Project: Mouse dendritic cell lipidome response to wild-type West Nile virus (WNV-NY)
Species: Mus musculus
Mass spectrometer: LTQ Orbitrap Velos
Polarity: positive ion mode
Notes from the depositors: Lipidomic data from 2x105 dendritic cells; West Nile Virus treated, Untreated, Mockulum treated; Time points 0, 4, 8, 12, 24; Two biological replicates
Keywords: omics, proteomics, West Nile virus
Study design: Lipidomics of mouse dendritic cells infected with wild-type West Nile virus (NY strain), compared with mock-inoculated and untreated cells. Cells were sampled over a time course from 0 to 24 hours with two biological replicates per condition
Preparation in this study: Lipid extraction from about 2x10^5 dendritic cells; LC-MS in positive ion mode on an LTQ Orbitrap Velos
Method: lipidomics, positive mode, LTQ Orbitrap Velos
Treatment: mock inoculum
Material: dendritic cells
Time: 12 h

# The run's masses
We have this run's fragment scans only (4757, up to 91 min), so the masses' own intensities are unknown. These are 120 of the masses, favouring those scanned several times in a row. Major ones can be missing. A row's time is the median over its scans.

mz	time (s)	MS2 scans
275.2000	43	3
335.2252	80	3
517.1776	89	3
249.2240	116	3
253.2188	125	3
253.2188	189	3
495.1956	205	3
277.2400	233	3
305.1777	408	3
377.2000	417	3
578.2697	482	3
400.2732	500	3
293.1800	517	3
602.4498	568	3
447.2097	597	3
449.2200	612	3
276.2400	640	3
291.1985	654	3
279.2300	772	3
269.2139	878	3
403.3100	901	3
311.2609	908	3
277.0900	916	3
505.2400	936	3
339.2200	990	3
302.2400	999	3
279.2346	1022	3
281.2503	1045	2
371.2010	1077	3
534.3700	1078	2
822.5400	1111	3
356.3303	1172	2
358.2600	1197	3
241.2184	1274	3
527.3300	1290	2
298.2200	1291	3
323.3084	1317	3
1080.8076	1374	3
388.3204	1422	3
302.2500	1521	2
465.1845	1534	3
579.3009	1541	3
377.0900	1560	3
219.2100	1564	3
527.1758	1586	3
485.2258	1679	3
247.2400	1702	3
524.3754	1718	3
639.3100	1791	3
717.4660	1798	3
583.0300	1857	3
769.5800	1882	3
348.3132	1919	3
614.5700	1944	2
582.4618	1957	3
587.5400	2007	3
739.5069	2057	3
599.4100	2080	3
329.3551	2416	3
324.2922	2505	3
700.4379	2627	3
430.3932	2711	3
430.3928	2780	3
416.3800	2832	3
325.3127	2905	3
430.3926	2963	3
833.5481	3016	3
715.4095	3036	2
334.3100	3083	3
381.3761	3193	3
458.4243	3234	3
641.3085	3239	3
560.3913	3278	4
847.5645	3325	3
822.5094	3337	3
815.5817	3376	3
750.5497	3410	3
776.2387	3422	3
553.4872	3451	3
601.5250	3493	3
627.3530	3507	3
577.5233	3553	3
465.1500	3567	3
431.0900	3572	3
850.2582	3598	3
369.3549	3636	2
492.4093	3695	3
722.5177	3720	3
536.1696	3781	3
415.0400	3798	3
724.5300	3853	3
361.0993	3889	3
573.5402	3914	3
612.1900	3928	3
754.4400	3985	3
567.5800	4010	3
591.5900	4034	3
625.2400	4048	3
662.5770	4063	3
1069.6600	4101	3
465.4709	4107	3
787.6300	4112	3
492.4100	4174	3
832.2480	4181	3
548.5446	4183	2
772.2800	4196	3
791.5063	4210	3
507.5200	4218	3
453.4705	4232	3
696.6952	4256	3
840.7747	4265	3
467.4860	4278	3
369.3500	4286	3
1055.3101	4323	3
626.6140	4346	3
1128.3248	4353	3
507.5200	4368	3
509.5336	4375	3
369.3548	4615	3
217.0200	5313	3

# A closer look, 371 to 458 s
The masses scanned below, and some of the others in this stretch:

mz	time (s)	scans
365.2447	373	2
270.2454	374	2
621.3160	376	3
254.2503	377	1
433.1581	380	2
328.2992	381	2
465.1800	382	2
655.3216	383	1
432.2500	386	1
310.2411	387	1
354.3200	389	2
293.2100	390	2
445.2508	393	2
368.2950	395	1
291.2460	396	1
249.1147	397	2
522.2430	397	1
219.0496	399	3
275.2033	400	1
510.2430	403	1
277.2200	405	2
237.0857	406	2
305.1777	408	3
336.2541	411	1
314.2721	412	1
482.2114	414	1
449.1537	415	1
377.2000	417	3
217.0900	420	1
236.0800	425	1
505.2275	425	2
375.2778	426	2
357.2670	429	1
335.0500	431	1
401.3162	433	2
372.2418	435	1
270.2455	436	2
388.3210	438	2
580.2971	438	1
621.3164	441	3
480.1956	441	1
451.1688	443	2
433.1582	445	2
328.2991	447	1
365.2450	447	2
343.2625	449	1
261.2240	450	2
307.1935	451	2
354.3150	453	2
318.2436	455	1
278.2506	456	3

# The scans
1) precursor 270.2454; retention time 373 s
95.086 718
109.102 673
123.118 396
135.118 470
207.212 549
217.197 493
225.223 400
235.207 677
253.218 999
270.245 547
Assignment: Assigned product ions: 253.218 C16H29O2+, 235.207 C16H27O+, 95.086 C7H11+. Ion formula C16H32NO2+; adduct and structure open. (p = 0.99)

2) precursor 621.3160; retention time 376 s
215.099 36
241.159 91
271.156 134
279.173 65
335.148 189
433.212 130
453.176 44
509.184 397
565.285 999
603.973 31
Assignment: Ion formula C33H51O7P2+; adduct and structure open. A better scan would help confirm this.

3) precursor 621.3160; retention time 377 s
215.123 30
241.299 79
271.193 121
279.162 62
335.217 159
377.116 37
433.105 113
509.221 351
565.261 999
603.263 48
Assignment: Ion formula C33H51O7P2+; adduct and structure open. A better scan would help confirm this.

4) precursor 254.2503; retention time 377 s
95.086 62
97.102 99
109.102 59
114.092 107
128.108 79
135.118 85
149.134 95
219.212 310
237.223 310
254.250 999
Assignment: Assigned ions: 237.223 C16H29O+, 219.212 C16H27+, 114.092 C6H12NO+, 97.102 C7H13+. C16H32NO+; most likely C16H31NO as [M+H]+. No structure assigned. (p = 0.91)

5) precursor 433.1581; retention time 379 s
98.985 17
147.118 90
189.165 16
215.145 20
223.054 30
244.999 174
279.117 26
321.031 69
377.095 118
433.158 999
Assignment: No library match. Ranked ion formulas (unconfirmed): C24H27NaO4P+, score 0.16. Precursor loses C4H8 to 377.095. By mass alone: 147.118 C11H15+.

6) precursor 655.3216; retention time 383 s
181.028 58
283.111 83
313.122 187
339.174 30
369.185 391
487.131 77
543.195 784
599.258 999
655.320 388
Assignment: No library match. Ranked ion formulas (unconfirmed): C40H44N2NaO5+, score 0.21. Precursor loses C4H8 to 599.258.

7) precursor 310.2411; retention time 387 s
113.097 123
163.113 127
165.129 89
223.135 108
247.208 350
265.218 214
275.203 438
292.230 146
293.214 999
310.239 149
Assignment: Peaks explained: 293.214 C18H29O3+, 275.203 C18H27O2+, 247.208 C17H27O+. Ion formula C18H32NO3+; adduct and structure open. (p = 0.99)

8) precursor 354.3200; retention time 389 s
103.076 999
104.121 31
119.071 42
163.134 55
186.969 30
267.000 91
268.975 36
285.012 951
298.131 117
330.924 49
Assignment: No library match. Formula: undetermined. By mass alone: 103.076 C5H11O2+.

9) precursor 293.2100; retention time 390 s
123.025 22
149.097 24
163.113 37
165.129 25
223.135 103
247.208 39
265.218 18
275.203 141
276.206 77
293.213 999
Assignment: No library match. Formula: undetermined.

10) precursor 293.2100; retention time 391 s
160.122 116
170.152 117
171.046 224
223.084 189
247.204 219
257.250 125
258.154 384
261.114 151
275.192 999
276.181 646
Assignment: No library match. Formula: undetermined. Precursor loses CH2O2 to 247.204.

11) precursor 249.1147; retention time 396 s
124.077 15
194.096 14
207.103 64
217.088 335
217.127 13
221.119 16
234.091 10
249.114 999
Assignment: Assigned product ions: 221.119 C13H17O3+, 217.088 C13H13O3+, 207.103 C12H15O3+. Ion formula probably C14H17O4+. (p = 0.83)

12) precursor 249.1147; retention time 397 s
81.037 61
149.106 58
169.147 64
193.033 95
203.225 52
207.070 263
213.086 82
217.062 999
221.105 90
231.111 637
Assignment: Ion formula probably C14H17O4+. A better scan would help confirm this. Much of the strong signal is not assigned to this ion.

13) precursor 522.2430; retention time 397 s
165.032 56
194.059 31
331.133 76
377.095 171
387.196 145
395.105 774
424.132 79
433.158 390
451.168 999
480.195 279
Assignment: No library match. Ranked ion formulas (unconfirmed): C23H42NO8P2+, score 0.35; C32H32N3O4+, score 0.27. Precursor loses C3H6 to 480.195.

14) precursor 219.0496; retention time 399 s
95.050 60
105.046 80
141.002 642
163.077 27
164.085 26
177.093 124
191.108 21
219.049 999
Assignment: Fragments: 141.002 C6H5O2S+, 95.050 C6H7O+. Likely Diphenylsulfone, O=S(=O)(c1ccccc1)c1ccccc1 (C12H10O2S, [M+H]+). (p = 0.86).
Possible structures for C12H10O2S [M+H]+ (probability): 86% Diphenylsulfone, O=S(=O)(c1ccccc1)c1ccccc1 | 14% something else

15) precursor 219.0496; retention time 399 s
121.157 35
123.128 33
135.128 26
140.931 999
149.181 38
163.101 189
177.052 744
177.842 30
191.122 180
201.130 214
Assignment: Ion formula C12H11O2S+; adduct and structure open. A better scan would help confirm this. Much of the strong signal is not assigned to this ion.

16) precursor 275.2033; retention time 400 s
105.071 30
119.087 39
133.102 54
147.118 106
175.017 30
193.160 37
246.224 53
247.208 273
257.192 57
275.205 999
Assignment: Fragments: 257.192 C18H25O+, 247.208 C17H27O+, 147.118 C11H15+, 133.102 C10H13+. Ion formula C18H27O2+; adduct and structure open. (p = 1.00)

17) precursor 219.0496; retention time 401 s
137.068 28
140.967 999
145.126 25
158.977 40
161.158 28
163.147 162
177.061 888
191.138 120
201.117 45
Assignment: Ion formula C12H11O2S+; adduct and structure open. A better scan would help confirm this. Much of the strong signal is not assigned to this ion.

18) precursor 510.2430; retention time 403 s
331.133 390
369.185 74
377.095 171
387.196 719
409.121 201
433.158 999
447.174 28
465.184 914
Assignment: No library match. Ranked ion formulas (unconfirmed): C31H32N3O4+, score 0.44. Precursor loses C2H7N to 465.184.

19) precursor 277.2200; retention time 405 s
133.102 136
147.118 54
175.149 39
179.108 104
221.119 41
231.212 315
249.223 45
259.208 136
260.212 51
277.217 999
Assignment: Fragment formulas: 259.208 C18H27O+, 231.212 C17H27+. Ion formula probably C18H29O2+. (p = 0.80)

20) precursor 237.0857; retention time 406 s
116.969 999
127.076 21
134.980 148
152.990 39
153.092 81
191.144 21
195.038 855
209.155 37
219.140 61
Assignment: Likely calcium adduct ion: CaC8H21O3S+. (p = 0.93)

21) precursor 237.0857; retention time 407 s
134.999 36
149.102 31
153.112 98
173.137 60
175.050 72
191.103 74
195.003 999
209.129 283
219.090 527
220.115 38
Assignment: Likely calcium adduct ion: CaC8H21O3S+. A better scan would help confirm this. (p = 0.91)

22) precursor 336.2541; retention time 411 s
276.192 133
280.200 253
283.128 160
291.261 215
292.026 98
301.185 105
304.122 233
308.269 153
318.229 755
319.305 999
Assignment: Ion formula probably C18H35NNaO3+.

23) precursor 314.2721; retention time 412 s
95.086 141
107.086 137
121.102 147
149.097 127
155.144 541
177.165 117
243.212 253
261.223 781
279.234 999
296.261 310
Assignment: Assigned ions: 279.234 C18H31O2+, 261.223 C18H29O+, 155.144 C10H19O+. Ion formula C18H36NO3+; adduct and structure open. (p = 1.00)

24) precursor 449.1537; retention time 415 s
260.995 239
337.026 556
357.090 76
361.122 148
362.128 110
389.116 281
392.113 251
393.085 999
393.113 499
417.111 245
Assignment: Ion formula probably C19H31O8P2+. A better scan would help confirm this.

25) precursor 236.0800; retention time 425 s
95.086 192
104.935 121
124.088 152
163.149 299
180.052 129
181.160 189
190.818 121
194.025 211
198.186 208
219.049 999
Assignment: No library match. Formula: undetermined. By mass alone: 124.088 C6H10N3+.

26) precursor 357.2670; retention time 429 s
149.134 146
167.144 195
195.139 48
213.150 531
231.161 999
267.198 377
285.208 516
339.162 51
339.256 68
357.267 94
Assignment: Assigned product ions: 285.208 C16H29O4+, 231.161 C12H23O4+, 213.150 C12H21O3+. C20H37O5+ fits the precursor's mass; [M+H]+ of C20H36O5. Structure not assigned.

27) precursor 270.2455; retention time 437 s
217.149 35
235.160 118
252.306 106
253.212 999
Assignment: Ion formula C16H32NO2+; adduct and structure open. A better scan would help confirm this. Much of the strong signal is not assigned to this ion.

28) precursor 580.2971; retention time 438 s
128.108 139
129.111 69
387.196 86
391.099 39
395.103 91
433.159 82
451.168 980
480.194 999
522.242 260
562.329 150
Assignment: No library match. Formula: undetermined. By mass alone: 128.108 C7H14NO+.

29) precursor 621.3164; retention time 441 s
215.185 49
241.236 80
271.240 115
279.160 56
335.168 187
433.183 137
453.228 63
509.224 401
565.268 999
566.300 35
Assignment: Ion formula C33H51O7P2+; adduct and structure open. A better scan would help confirm this.

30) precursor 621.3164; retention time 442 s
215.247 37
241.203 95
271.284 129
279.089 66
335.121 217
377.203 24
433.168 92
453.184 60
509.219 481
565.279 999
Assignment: Ion formula C33H51O7P2+; adduct and structure open. A better scan would help confirm this.

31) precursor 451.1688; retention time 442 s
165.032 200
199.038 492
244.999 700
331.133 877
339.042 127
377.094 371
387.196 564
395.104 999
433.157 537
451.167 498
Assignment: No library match. Ranked ion formulas (unconfirmed): C25H29ClNaO4+, score 0.10. Precursor loses H2O to 433.157, C4H8 to 395.104.

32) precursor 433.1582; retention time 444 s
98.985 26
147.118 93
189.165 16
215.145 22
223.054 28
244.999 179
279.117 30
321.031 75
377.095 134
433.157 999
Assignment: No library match. Ranked ion formulas (unconfirmed): C19H31O7P2+, score 0.31. Precursor loses C4H8 to 377.095. By mass alone: 147.118 C11H15+.

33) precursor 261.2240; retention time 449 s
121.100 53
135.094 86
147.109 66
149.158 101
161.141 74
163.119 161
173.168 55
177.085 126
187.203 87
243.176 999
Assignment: Ion formula probably C18H29O+. A better scan would help confirm this. Much of the strong signal is not assigned to this ion.

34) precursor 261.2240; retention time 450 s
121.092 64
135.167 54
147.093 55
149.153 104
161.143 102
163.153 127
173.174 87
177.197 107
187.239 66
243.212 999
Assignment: Ion formula probably C18H29O+. (p = 0.57)

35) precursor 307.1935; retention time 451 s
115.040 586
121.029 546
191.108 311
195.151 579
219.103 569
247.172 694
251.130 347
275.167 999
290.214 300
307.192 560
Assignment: Assigned ions: 275.167 C17H23O3+, 247.172 C16H23O2+. Ion formula C18H27O4+; adduct and structure open. (p = 0.99)

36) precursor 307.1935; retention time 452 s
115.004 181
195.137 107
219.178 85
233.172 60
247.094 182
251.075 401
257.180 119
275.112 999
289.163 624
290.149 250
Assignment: Ion formula C18H27O4+; adduct and structure open. A better scan would help confirm this. Much of the strong signal is not assigned to this ion.

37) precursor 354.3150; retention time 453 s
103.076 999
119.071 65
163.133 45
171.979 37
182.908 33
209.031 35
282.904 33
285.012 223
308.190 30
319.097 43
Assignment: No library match. Ranked ion formulas (unconfirmed): C20H40N3O2+, score 0.17. By mass alone: 119.071 C5H11O3+, 103.076 C5H11O2+.

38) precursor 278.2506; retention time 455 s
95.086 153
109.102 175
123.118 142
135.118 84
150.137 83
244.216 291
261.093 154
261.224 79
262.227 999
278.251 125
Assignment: Ion formula C18H32NO+; adduct and structure open. A better scan would help confirm this.

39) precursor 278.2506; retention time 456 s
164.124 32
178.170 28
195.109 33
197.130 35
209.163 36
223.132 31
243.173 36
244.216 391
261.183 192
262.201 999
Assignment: Ion formula C18H32NO+; adduct and structure open. A better scan would help confirm this. Much of the strong signal is not assigned to this ion.

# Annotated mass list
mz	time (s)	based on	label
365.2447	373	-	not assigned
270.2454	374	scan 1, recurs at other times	C16H32NO2+ (perhaps background, or a peak's tail)
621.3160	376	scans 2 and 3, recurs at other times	probably C33H51O7P2+ (perhaps background, or a peak's tail)
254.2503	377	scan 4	probably C16H31NO [M+H]+
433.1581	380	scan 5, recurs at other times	not assigned (perhaps background, or a peak's tail)
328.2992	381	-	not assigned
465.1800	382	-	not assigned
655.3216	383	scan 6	not assigned
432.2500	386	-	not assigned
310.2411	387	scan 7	C18H32NO3+
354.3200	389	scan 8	not assigned
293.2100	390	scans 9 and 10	not assigned
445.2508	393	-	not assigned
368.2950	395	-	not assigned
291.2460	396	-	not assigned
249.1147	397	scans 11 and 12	tentatively C14H17O4+
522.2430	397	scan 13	not assigned
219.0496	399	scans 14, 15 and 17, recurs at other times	likely Diphenylsulfone, C12H10O2S [M+H]+, usually a lab contaminant (perhaps background, or a peak's tail)
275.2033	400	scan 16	C18H27O2+
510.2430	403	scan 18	not assigned
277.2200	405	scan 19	tentatively C18H29O2+
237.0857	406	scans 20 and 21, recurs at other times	probably a calcium adduct ion (perhaps background, or a peak's tail)
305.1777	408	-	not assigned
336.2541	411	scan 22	tentatively C18H35NNaO3+
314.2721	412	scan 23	C18H36NO3+
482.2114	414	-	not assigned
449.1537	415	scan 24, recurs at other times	tentatively C19H31O8P2+ (perhaps background, or a peak's tail)
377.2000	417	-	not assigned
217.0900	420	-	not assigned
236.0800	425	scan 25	not assigned
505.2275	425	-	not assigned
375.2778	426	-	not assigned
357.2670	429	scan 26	probably C20H36O5 [M+H]+
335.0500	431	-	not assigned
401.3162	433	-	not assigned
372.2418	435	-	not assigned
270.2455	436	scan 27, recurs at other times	probably C16H32NO2+ (the spectrum may be mixed) (perhaps background, or a peak's tail)
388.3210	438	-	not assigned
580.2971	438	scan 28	not assigned
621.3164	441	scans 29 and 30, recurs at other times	probably C33H51O7P2+ (perhaps background, or a peak's tail)
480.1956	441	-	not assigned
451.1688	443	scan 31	not assigned
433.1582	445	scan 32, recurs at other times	not assigned (perhaps background, or a peak's tail)
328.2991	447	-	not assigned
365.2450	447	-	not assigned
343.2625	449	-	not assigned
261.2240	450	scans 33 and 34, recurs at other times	tentatively C18H29O+ (the spectrum may be mixed) (perhaps background, or a peak's tail)
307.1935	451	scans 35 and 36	C18H27O4+
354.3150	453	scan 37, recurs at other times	not assigned (perhaps background, or a peak's tail)
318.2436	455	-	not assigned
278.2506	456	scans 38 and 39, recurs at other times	probably C18H32NO+ (perhaps background, or a peak's tail)